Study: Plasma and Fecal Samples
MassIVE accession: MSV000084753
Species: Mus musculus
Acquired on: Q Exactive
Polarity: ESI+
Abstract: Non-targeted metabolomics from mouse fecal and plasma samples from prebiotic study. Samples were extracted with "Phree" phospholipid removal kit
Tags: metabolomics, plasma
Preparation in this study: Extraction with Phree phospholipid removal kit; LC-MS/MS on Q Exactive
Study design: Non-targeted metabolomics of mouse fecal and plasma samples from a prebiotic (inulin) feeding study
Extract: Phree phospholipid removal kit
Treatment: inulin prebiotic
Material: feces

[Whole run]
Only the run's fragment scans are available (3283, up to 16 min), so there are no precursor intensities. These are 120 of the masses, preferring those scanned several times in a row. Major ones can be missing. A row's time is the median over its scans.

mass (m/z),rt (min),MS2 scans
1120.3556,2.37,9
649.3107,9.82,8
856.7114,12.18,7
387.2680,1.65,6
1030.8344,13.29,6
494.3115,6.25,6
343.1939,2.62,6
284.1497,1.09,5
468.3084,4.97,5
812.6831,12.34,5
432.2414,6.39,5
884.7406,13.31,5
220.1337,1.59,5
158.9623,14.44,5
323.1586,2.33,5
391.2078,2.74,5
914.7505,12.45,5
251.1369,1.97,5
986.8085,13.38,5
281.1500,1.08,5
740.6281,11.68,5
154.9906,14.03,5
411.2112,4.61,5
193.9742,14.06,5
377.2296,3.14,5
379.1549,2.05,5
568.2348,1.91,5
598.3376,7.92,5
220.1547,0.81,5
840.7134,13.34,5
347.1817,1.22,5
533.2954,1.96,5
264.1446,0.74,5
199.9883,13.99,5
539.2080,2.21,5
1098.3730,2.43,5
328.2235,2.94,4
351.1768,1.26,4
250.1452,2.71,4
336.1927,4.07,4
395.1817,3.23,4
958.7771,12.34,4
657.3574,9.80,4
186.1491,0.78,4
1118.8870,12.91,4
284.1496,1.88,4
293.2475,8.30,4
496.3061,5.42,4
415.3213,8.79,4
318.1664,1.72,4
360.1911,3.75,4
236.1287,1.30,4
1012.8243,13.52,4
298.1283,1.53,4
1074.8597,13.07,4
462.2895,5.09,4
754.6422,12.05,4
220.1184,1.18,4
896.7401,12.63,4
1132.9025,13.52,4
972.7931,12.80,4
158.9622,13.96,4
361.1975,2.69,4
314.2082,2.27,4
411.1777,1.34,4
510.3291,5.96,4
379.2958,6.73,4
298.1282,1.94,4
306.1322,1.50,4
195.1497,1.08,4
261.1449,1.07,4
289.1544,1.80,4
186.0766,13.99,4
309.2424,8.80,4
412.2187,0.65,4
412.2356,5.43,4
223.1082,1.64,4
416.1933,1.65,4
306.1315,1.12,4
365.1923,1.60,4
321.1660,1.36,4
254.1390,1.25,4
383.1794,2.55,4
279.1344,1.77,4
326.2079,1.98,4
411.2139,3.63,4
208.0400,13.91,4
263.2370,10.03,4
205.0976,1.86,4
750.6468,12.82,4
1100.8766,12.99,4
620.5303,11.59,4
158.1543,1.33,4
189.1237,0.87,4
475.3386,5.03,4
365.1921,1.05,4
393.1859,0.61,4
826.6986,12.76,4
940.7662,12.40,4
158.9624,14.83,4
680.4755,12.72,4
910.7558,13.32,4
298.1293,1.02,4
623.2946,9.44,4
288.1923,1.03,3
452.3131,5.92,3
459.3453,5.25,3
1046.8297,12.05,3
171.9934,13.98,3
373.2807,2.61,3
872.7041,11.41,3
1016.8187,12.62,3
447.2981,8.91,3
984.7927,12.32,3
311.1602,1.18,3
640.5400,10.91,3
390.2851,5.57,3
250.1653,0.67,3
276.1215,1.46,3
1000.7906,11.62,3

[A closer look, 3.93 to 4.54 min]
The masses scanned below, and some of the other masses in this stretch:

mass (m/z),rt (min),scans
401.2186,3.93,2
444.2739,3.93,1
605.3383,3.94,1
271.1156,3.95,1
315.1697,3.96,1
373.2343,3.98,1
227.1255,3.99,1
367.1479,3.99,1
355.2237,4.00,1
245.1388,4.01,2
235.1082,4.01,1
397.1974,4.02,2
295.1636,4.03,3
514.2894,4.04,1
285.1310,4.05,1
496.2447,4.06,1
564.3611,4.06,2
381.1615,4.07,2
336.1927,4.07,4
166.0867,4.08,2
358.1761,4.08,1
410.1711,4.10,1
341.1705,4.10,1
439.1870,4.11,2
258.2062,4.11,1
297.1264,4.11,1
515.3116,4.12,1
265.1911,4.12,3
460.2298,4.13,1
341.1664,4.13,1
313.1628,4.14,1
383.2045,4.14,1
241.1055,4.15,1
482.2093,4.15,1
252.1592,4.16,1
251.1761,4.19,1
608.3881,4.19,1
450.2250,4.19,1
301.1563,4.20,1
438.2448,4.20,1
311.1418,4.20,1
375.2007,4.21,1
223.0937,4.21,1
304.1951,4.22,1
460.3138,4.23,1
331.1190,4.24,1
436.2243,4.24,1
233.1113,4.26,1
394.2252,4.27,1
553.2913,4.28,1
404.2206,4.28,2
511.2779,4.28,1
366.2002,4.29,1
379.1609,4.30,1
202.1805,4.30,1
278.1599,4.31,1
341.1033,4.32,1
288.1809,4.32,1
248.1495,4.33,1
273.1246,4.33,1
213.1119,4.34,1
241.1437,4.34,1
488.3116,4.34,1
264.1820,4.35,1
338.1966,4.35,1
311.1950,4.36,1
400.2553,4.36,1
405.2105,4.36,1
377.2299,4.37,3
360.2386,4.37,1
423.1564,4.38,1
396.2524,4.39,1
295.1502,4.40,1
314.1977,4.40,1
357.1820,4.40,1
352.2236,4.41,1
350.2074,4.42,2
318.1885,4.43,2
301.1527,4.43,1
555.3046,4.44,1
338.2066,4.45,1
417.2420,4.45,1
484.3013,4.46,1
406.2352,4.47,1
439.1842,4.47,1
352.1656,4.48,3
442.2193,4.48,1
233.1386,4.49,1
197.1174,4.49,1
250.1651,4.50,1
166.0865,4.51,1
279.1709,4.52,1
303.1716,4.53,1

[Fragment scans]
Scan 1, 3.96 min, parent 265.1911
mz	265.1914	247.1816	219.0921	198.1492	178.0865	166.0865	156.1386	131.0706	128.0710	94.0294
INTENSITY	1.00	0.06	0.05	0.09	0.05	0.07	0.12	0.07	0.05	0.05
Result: Best ion formula, uncertain: C15H25N2O2+. A better scan would help confirm this.
Peak assignments:
  94.0294 = C5H4NO+
  128.0710 = C6H10NO2+
  156.1386 = C9H18NO+
  166.0865 = C9H12NO2+ (loss of C6H13N)
  178.0865 = C10H12NO2+ (loss of C5H13N)
  198.1492 = C11H20NO2+ (loss of C4H5N)
  247.1816 = C15H23N2O+ (loss of H2O)
  265.1914 = C15H25N2O2+ (precursor)

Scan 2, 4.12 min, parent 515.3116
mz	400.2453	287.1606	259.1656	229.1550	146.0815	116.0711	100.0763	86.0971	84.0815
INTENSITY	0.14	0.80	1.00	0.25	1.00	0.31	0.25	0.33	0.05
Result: Tentative formulas, best first: C29H43N2O6+, score 0.69. Under C29H43N2O6+: fragments: 287.1606 C13H23N2O5+, 259.1656 C12H23N2O4+, 229.1550 C11H21N2O3+, 146.0815 C6H12NO3+, 116.0711 C5H10NO2+, 100.0763 C5H10NO+, 86.0971 C5H12N+, 84.0815 C5H10N+.

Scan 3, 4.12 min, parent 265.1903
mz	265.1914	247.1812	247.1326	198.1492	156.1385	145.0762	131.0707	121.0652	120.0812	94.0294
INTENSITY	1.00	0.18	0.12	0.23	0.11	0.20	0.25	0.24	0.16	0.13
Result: Best ion formula, uncertain: C15H25N2O2+. A better scan would help confirm this.
Peak assignments:
  94.0294 = C5H4NO+
  120.0812 = C8H10N+
  121.0652 = C8H9O+
  145.0762 = C9H9N2+
  156.1385 = C9H18NO+
  198.1492 = C11H20NO2+ (loss of C4H5N)
  247.1812 = C15H23N2O+ (loss of H2O)
  265.1914 = C15H25N2O2+ (precursor)

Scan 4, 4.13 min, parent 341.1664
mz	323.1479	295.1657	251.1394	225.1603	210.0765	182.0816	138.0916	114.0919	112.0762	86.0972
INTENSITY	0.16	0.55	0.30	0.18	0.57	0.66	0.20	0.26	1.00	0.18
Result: Fragments with one fitting formula: 138.0916 C8H12NO+, 114.0919 C6H12NO+, 112.0762 C6H10NO+, 86.0972 C5H12N+.

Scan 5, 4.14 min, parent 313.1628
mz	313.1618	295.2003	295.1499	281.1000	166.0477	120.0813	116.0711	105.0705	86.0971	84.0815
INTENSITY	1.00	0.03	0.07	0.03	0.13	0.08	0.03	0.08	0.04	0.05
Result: Fragments with one fitting formula: 120.0813 C8H10N+, 116.0711 C5H10NO2+, 105.0705 C8H9+, 86.0971 C5H12N+, 84.0815 C5H10N+.

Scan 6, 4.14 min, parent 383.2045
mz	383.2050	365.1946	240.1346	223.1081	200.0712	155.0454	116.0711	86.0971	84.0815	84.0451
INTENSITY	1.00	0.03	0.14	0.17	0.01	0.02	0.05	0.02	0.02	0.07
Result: Precursor loses H2O to 365.1946. Fragments with one fitting formula: 155.0454 C6H7N2O3+, 116.0711 C5H10NO2+, 86.0971 C5H12N+, 84.0815 C5H10N+, 84.0451 C4H6NO+. Tentative formulas, best first: C16H27N6O5+, score 0.41.

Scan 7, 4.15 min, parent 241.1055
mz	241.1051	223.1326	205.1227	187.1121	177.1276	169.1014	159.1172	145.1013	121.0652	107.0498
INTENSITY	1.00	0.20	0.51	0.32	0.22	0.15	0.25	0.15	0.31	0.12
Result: Fragments with one fitting formula: 169.1014 C13H13+, 121.0652 C8H9O+.

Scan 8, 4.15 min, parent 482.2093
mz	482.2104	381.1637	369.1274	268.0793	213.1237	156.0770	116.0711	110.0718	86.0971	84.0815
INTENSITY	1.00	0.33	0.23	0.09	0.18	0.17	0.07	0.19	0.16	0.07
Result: Best ion formula, uncertain: C20H33N3NaO9+.
Peak assignments:
  84.0815 = C5H10N+
  86.0971 = C5H12N+
  110.0718 = C5H8N3+
  116.0711 = C5H10NO2+
  156.0770 = C6H10N3O2+
  213.1237 = C10H17N2O3+
  369.1274 = C14H22N2NaO8+
  381.1637 = C16H26N2NaO7+
  482.2104 = C20H33N3NaO9+ (precursor)

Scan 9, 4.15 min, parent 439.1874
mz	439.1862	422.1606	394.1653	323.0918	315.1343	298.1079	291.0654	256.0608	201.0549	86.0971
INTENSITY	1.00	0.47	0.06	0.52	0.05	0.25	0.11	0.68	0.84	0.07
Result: Ion C24H27N2O6+, likely [M+H]+ of C24H26N2O6; structure open.
Peak assignments:
  86.0971 = C5H12N+
  201.0549 = C12H9O3+
  256.0608 = C14H10NO4+
  291.0654 = C18H11O4+
  298.1079 = C17H16NO4+
  315.1343 = C17H19N2O4+
  323.0918 = C19H15O5+
  394.1653 = C23H24NO5+ (loss of CH3NO)
  422.1606 = C24H24NO6+ (loss of NH3)
  439.1862 = C24H27N2O6+ (precursor)

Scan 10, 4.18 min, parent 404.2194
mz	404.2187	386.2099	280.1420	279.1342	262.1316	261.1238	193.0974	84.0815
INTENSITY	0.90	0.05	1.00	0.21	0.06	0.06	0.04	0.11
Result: Fragments with one fitting formula: 84.0815 C5H10N+. Tentative formulas, best first: C21H30N3O5+, score 0.29.

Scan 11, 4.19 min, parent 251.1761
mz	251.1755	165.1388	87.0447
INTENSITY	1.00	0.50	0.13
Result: Best ion formula, uncertain: C14H23N2O2+. A better scan would help confirm this.
Peak assignments:
  87.0447 = C4H7O2+
  165.1388 = C10H17N2+ (loss of C4H6O2)
  251.1755 = C14H23N2O2+ (precursor)

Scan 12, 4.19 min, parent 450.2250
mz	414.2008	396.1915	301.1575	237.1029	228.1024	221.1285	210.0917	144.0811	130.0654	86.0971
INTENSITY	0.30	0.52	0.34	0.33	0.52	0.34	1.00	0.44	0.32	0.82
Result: Fragments with one fitting formula: 144.0811 C10H10N+, 130.0654 C9H8N+, 86.0971 C5H12N+. Tentative formulas, best first: C22H32N3O7+, score 0.09.

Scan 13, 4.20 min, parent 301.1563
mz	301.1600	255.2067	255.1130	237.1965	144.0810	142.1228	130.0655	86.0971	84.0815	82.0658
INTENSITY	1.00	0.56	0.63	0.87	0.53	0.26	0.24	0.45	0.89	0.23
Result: Fragments with one fitting formula: 144.0810 C10H10N+, 142.1228 C8H16NO+, 130.0655 C9H8N+, 86.0971 C5H12N+, 84.0815 C5H10N+, 82.0658 C5H8N+.

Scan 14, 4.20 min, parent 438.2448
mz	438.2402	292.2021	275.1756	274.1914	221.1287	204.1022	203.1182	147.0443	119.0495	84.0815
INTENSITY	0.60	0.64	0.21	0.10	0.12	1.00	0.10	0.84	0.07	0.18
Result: Fragments with one fitting formula: 84.0815 C5H10N+.

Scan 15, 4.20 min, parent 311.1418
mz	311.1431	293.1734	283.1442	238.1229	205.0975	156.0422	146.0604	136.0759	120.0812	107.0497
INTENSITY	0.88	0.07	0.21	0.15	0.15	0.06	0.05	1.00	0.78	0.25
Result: Fragments with one fitting formula: 136.0759 C8H10NO+, 120.0812 C8H10N+, 107.0497 C7H7O+. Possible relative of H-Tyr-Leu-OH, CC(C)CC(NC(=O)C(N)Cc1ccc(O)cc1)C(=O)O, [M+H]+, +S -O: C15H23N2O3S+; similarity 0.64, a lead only.

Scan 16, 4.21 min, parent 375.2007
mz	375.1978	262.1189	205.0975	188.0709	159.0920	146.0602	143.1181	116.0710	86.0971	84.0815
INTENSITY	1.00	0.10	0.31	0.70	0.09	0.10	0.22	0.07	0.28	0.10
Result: Fragments with one fitting formula: 159.0920 C10H11N2+, 143.1181 C7H15N2O+, 116.0710 C5H10NO2+, 86.0971 C5H12N+, 84.0815 C5H10N+.

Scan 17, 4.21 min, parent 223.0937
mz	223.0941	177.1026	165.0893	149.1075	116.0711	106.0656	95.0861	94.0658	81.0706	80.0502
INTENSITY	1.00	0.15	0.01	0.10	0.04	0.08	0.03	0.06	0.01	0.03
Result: Best ion formula, uncertain: C10H16NaO4+. A better scan would help confirm this.

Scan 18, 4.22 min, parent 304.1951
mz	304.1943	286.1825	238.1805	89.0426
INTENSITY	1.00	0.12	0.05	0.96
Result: Tentative formulas, best first: C15H30NO3S+, score 0.77. If right, neutral C15H29NO3S, [M+H]+. Under C15H30NO3S+: peaks explained: 238.1805 C14H24NO2+, 89.0426 C4H9S+.

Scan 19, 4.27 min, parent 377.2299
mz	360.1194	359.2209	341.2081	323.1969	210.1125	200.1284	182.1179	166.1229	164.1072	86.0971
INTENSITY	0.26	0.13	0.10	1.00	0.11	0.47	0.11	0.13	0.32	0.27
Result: Ion C17H33N2O7+, likely [M+H]+ of C17H32N2O7; structure open.
Peak assignments:
  86.0971 = C5H12N+
  164.1072 = C10H14NO+
  166.1229 = C10H16NO+
  182.1179 = C10H16NO2+
  200.1284 = C10H18NO3+
  323.1969 = C17H27N2O4+ (loss of 3 H2O)
  341.2081 = C17H29N2O5+ (loss of 2 H2O)

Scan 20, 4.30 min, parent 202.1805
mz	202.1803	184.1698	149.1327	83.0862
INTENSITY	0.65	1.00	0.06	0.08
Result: Likely 11-aminoundecanoicacid, NCCCCCCCCCCC(=O)O or a close isomer (C11H23NO2, [M+H]+).
Peak assignments:
  83.0862 = C6H11+
  149.1327 = C11H17+ (loss of 2 H2O + NH3)
  184.1698 = C11H22NO+ (loss of H2O)
  202.1803 = C11H24NO2+ (precursor)

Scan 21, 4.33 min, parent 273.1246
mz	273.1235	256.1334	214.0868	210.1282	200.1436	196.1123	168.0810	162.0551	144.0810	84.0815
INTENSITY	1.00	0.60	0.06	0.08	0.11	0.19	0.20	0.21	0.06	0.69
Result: Ion C15H17N2O3+, likely [M+H]+ of C15H16N2O3; structure open. A better scan would help confirm this.
Possible structures for C15H16N2O3 [M+H]+ (probability):
  11% N-(2-oxochromen-6-yl)piperidine-2-carboxamide, O=C(Nc1ccc2oc(=O)ccc2c1)C1CCCCN1
  3% 1-amino-N-(2-oxochromen-6-yl)cyclopentane-1-carboxamide, NC1(C(=O)Nc2ccc3oc(=O)ccc3c2)CCCC1
  86% other
Peak assignments:
  84.0815 = C5H10N+
  144.0810 = C10H10N+
  162.0551 = C9H8NO2+
  168.0810 = C12H10N+
  196.1123 = C14H14N+ (loss of CH3NO3)
  214.0868 = C13H12NO2+ (loss of C2H5NO)
  273.1235 = C15H17N2O3+ (precursor)

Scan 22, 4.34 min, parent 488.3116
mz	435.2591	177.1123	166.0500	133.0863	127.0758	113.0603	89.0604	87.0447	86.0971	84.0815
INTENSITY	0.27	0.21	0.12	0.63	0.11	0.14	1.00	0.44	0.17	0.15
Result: Best ion formula, uncertain: C23H48NNaO6P+. This spectrum alone may not be enough to confirm it.
Peak assignments:
  84.0815 = C5H10N+
  86.0971 = C5H12N+
  87.0447 = C4H7O2+
  113.0603 = C6H9O2+
  127.0758 = C7H11O2+
  166.0500 = C8H8NO3+

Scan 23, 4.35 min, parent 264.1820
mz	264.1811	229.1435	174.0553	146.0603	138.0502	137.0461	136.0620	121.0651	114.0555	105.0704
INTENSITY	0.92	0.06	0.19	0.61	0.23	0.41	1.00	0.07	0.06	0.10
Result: Fragments with one fitting formula: 137.0461 C5H5N4O+, 136.0620 C5H6N5+. Tentative formulas, best first: C13H22N5O+, score 0.36.

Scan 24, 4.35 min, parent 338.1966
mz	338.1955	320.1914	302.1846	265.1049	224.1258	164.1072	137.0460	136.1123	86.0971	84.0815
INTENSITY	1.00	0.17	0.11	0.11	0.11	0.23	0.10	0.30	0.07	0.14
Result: Fragments with one fitting formula: 164.1072 C10H14NO+, 137.0460 C5H5N4O+, 136.1123 C9H14N+, 86.0971 C5H12N+, 84.0815 C5H10N+.

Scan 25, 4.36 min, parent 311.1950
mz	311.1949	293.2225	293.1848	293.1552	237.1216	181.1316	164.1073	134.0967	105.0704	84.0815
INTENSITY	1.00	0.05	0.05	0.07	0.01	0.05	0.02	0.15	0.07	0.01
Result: Precursor loses H2O to 293.1848. Fragments with one fitting formula: 164.1073 C10H14NO+, 134.0967 C9H12N+, 105.0704 C8H9+, 84.0815 C5H10N+.

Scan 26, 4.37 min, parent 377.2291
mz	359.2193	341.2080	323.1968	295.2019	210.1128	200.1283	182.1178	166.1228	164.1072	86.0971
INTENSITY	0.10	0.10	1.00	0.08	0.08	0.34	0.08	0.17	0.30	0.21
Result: Ion C17H33N2O7+, likely [M+H]+ of C17H32N2O7; structure open.
Peak assignments:
  86.0971 = C5H12N+
  164.1072 = C10H14NO+
  166.1228 = C10H16NO+
  182.1178 = C10H16NO2+
  200.1283 = C10H18NO3+
  295.2019 = C16H27N2O3+
  323.1968 = C17H27N2O4+ (loss of 3 H2O)
  341.2080 = C17H29N2O5+ (loss of 2 H2O)
  359.2193 = C17H31N2O6+ (loss of H2O)

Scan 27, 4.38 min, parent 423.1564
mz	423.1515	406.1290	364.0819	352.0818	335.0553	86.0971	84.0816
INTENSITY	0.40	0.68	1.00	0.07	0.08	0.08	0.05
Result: Tentative formulas, best first: C23H23N2O6+, score 0.60; C21H25F2N2O3S+, score 0.20; C15H27N4O8S+, score 0.16. Under C23H23N2O6+: peaks explained: 406.1290 C23H20NO6+, 364.0819 C20H14NO6+, 352.0818 C19H14NO6+, 335.0553 C19H11O6+, 86.0971 C5H12N+, 84.0816 C5H10N+.

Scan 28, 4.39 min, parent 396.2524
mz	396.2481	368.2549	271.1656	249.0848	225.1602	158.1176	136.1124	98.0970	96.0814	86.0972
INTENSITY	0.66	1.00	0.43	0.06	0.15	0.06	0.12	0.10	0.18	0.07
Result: Fragments with one fitting formula: 136.1124 C9H14N+, 98.0970 C6H12N+, 96.0814 C6H10N+, 86.0972 C5H12N+.

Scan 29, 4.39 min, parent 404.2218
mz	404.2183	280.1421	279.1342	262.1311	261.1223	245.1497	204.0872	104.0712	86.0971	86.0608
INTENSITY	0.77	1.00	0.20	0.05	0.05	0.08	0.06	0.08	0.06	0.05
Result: Fragments with one fitting formula: 104.0712 C4H10NO2+, 86.0971 C5H12N+, 86.0608 C4H8NO+.

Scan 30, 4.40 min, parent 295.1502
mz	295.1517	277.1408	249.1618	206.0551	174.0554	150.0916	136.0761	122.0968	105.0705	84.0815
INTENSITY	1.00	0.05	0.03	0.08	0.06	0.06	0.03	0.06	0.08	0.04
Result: Precursor loses H2O to 277.1408. Fragments with one fitting formula: 105.0705 C8H9+, 84.0815 C5H10N+.

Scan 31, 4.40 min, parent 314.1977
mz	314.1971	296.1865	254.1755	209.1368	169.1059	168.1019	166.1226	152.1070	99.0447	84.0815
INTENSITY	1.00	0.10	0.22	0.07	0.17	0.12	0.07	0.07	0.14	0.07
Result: Best ion formula, uncertain: C16H28NO5+. A better scan would help confirm this.
Peak assignments:
  84.0815 = C5H10N+
  99.0447 = C5H7O2+
  152.1070 = C9H14NO+
  166.1226 = C10H16NO+
  168.1019 = C9H14NO2+
  254.1755 = C14H24NO3+ (loss of C2H4O2)
  296.1865 = C16H26NO4+ (loss of H2O)
  314.1971 = C16H28NO5+ (precursor)

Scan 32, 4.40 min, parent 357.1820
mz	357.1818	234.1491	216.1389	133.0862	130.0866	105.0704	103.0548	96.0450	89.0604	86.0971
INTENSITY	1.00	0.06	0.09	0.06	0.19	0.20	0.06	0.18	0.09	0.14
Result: Tentative formulas, best first: C20H25N2O4+, score 0.76. If right, neutral C20H24N2O4, [M+H]+. Under C20H25N2O4+: assigned product ions: 234.1491 C14H20NO2+, 216.1389 C14H18NO+, 130.0866 C6H12NO2+, 105.0704 C8H9+, 103.0548 C8H7+, 96.0450 C5H6NO+, 86.0971 C5H12N+.

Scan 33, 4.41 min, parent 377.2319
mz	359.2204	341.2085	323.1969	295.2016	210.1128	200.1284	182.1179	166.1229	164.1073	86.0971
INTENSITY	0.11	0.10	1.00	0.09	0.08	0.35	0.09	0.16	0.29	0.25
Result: Fragments with one fitting formula: 166.1229 C10H16NO+, 164.1073 C10H14NO+, 86.0971 C5H12N+.

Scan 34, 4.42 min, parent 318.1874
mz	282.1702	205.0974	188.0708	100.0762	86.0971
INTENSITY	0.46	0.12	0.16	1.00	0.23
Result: Fragments with one fitting formula: 100.0762 C5H10NO+, 86.0971 C5H12N+.

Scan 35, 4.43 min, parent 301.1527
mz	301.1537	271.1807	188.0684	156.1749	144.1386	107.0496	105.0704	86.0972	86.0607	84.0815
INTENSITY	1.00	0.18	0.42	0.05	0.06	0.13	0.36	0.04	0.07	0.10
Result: Fragments with one fitting formula: 144.1386 C8H18NO+, 107.0496 C7H7O+, 105.0704 C8H9+, 86.0972 C5H12N+, 86.0607 C4H8NO+, 84.0815 C5H10N+.

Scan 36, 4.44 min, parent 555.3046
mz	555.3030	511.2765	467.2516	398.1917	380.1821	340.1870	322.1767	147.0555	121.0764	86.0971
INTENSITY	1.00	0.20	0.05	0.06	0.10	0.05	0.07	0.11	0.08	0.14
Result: Fragments with one fitting formula: 121.0764 C7H9N2+, 86.0971 C5H12N+.

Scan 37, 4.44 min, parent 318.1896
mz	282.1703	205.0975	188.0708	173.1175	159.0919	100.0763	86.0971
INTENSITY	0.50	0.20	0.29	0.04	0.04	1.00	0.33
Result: Fragments with one fitting formula: 100.0763 C5H10NO+, 86.0971 C5H12N+. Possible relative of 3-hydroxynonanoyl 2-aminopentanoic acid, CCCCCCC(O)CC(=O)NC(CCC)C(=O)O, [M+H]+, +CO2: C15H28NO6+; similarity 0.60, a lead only.

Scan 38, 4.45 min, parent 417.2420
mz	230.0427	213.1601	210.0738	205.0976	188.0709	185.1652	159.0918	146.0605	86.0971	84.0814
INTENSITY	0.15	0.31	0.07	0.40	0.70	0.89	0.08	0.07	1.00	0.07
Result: Fragments with one fitting formula: 159.0918 C10H11N2+, 86.0971 C5H12N+, 84.0814 C5H10N+. Tentative formulas, best first: C20H37N2O5S+, score 0.24.

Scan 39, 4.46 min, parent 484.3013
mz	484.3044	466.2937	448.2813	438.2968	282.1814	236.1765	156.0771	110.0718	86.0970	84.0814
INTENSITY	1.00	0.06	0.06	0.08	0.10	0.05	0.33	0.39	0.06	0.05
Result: Best ion formula, uncertain: C24H42N3O7+.
Peak assignments:
  84.0814 = C5H10N+
  86.0970 = C5H12N+
  110.0718 = C5H8N3+
  156.0771 = C6H10N3O2+
  236.1765 = C13H22N3O+
  282.1814 = C14H24N3O3+
  438.2968 = C23H40N3O5+ (loss of CH2O2)
  448.2813 = C24H38N3O5+ (loss of 2 H2O)
  466.2937 = C24H40N3O6+ (loss of H2O)
  484.3044 = C24H42N3O7+ (precursor)

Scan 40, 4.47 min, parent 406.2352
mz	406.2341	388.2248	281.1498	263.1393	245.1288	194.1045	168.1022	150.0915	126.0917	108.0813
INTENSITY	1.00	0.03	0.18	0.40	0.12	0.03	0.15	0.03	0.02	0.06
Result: Fragments with one fitting formula: 150.0915 C9H12NO+, 126.0917 C7H12NO+, 108.0813 C7H10N+. Tentative formulas, best first: C21H32N3O5+, score 0.20.

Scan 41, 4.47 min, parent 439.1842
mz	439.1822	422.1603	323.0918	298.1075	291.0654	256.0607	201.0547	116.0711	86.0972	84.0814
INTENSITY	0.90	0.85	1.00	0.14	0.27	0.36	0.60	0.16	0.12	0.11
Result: Tentative formulas, best first: C22H28N2NaO6+, score 0.61. If right, neutral C22H28N2O6, [M+Na]+. Under C22H28N2NaO6+: fragment formulas: 422.1603 C22H25NNaO6+, 323.0918 C19H15O5+, 298.1075 C17H16NO4+, 256.0607 C14H10NO4+, 201.0547 C12H9O3+, 116.0711 C5H10NO2+, 86.0972 C5H12N+, 84.0814 C5H10N+.

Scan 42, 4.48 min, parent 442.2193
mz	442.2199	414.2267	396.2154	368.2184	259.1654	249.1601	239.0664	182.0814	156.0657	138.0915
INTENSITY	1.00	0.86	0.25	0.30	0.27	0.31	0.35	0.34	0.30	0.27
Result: Precursor loses CH2O2 to 396.2154, C2H2O3 to 368.2184. Fragments with one fitting formula: 156.0657 C7H10NO3+, 138.0915 C8H12NO+.

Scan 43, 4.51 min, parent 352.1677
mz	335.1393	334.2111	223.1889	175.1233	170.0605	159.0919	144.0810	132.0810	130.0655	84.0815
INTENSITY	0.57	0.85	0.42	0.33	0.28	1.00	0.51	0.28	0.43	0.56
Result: Fragments with one fitting formula: 159.0919 C10H11N2+, 144.0810 C10H10N+, 132.0810 C9H10N+, 130.0655 C9H8N+, 84.0815 C5H10N+.

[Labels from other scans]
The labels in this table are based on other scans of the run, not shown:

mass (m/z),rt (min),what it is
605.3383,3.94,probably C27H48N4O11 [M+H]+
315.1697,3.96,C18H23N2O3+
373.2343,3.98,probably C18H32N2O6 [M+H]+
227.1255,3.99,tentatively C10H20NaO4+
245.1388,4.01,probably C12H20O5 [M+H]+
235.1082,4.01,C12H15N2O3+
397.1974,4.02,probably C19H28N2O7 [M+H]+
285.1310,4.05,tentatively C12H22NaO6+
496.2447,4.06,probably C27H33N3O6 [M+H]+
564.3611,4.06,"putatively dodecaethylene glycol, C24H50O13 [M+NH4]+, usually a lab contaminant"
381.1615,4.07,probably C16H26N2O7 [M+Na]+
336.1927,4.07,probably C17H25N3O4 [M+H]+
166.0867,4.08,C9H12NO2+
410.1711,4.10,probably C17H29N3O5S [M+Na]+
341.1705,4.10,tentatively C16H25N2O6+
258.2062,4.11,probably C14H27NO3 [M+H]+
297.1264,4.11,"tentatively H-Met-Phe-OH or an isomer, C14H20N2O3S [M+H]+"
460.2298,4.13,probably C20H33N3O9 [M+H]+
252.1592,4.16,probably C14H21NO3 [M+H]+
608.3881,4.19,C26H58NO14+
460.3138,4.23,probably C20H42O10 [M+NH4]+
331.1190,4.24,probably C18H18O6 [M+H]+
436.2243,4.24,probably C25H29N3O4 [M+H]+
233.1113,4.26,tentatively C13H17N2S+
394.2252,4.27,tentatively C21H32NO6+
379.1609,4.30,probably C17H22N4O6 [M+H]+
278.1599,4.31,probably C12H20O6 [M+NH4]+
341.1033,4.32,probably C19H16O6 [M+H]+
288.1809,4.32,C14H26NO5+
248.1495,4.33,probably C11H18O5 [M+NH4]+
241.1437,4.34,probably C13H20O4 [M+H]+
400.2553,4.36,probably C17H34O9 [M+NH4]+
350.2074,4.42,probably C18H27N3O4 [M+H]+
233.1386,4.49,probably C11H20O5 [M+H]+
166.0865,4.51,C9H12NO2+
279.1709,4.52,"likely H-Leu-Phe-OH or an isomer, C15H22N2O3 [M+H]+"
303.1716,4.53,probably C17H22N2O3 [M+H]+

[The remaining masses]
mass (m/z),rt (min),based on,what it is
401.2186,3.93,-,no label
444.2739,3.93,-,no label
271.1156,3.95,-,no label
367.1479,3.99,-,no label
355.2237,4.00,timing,probably [M+H-H2O]+ of the molecule that gives 373.2343 (C18H32N2O6)
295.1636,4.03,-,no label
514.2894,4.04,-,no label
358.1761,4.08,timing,probably [M+Na]+ of the molecule that gives 336.1927 (C17H25N3O4)
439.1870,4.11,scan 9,probably C24H26N2O6 [M+H]+
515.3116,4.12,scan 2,no label
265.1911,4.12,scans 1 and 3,tentatively C15H25N2O2+
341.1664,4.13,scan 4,no label
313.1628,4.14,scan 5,no label
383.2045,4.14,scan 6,no label
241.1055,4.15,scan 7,no label
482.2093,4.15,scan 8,tentatively C20H33N3NaO9+
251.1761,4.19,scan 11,tentatively C14H23N2O2+
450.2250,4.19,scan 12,no label
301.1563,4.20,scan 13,no label
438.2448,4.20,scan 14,no label
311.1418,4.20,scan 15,no label
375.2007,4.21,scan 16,no label
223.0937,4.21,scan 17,tentatively C10H16NaO4+
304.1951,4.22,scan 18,no label
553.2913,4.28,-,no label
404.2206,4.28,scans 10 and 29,no label
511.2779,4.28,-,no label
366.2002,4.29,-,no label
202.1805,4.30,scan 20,"likely 11-aminoundecanoicacid or an isomer, C11H23NO2 [M+H]+, usually a lab contaminant"
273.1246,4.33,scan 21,probably C15H16N2O3 [M+H]+
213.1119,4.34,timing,probably [M+H-H2O]+ of the molecule that gives 248.1495 (C11H18O5)
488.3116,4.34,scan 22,tentatively C23H48NNaO6P+
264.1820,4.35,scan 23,no label
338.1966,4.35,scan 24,no label
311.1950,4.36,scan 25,no label
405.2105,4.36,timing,probably [M+Na]+ of the molecule that gives 400.2553 (C17H34O9)
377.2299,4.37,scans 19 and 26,probably C17H32N2O7 [M+H]+
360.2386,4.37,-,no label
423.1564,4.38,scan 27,no label
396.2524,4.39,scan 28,no label
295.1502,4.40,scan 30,no label
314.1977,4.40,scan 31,tentatively C16H28NO5+
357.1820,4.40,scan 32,no label
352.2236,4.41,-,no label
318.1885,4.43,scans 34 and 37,no label
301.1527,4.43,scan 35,no label
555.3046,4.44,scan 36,no label
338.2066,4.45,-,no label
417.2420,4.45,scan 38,no label
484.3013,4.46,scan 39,tentatively C24H42N3O7+
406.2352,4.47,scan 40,no label
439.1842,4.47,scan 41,no label
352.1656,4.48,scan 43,no label
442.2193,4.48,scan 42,no label
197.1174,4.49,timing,probably [M+H-2H2O]+ of the molecule that gives 233.1386 (C11H20O5)
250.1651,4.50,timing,probably [M+NH4]+ of the molecule that gives 233.1386 (C11H20O5)

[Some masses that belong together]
- At 3.98 min, 2 masses probably come from one molecule, C18H32N2O6: 373.2343 [M+H]+ and 355.2237 [M+H-H2O]+.
- At 4.07 min, 2 masses probably come from one molecule, C17H25N3O4: 336.1927 [M+H]+ and 358.1761 [M+Na]+.
- At 4.33 min, 2 masses probably come from one molecule, C11H18O5: 248.1495 [M+NH4]+ and 213.1119 [M+H-H2O]+.
- At 4.36 min, 2 masses probably come from one molecule, C17H34O9: 400.2553 [M+NH4]+ and 405.2105 [M+Na]+.
- At 4.49 min, 3 masses probably come from one molecule, C11H20O5: 233.1386 [M+H]+, 250.1651 [M+NH4]+ and 197.1174 [M+H-2H2O]+.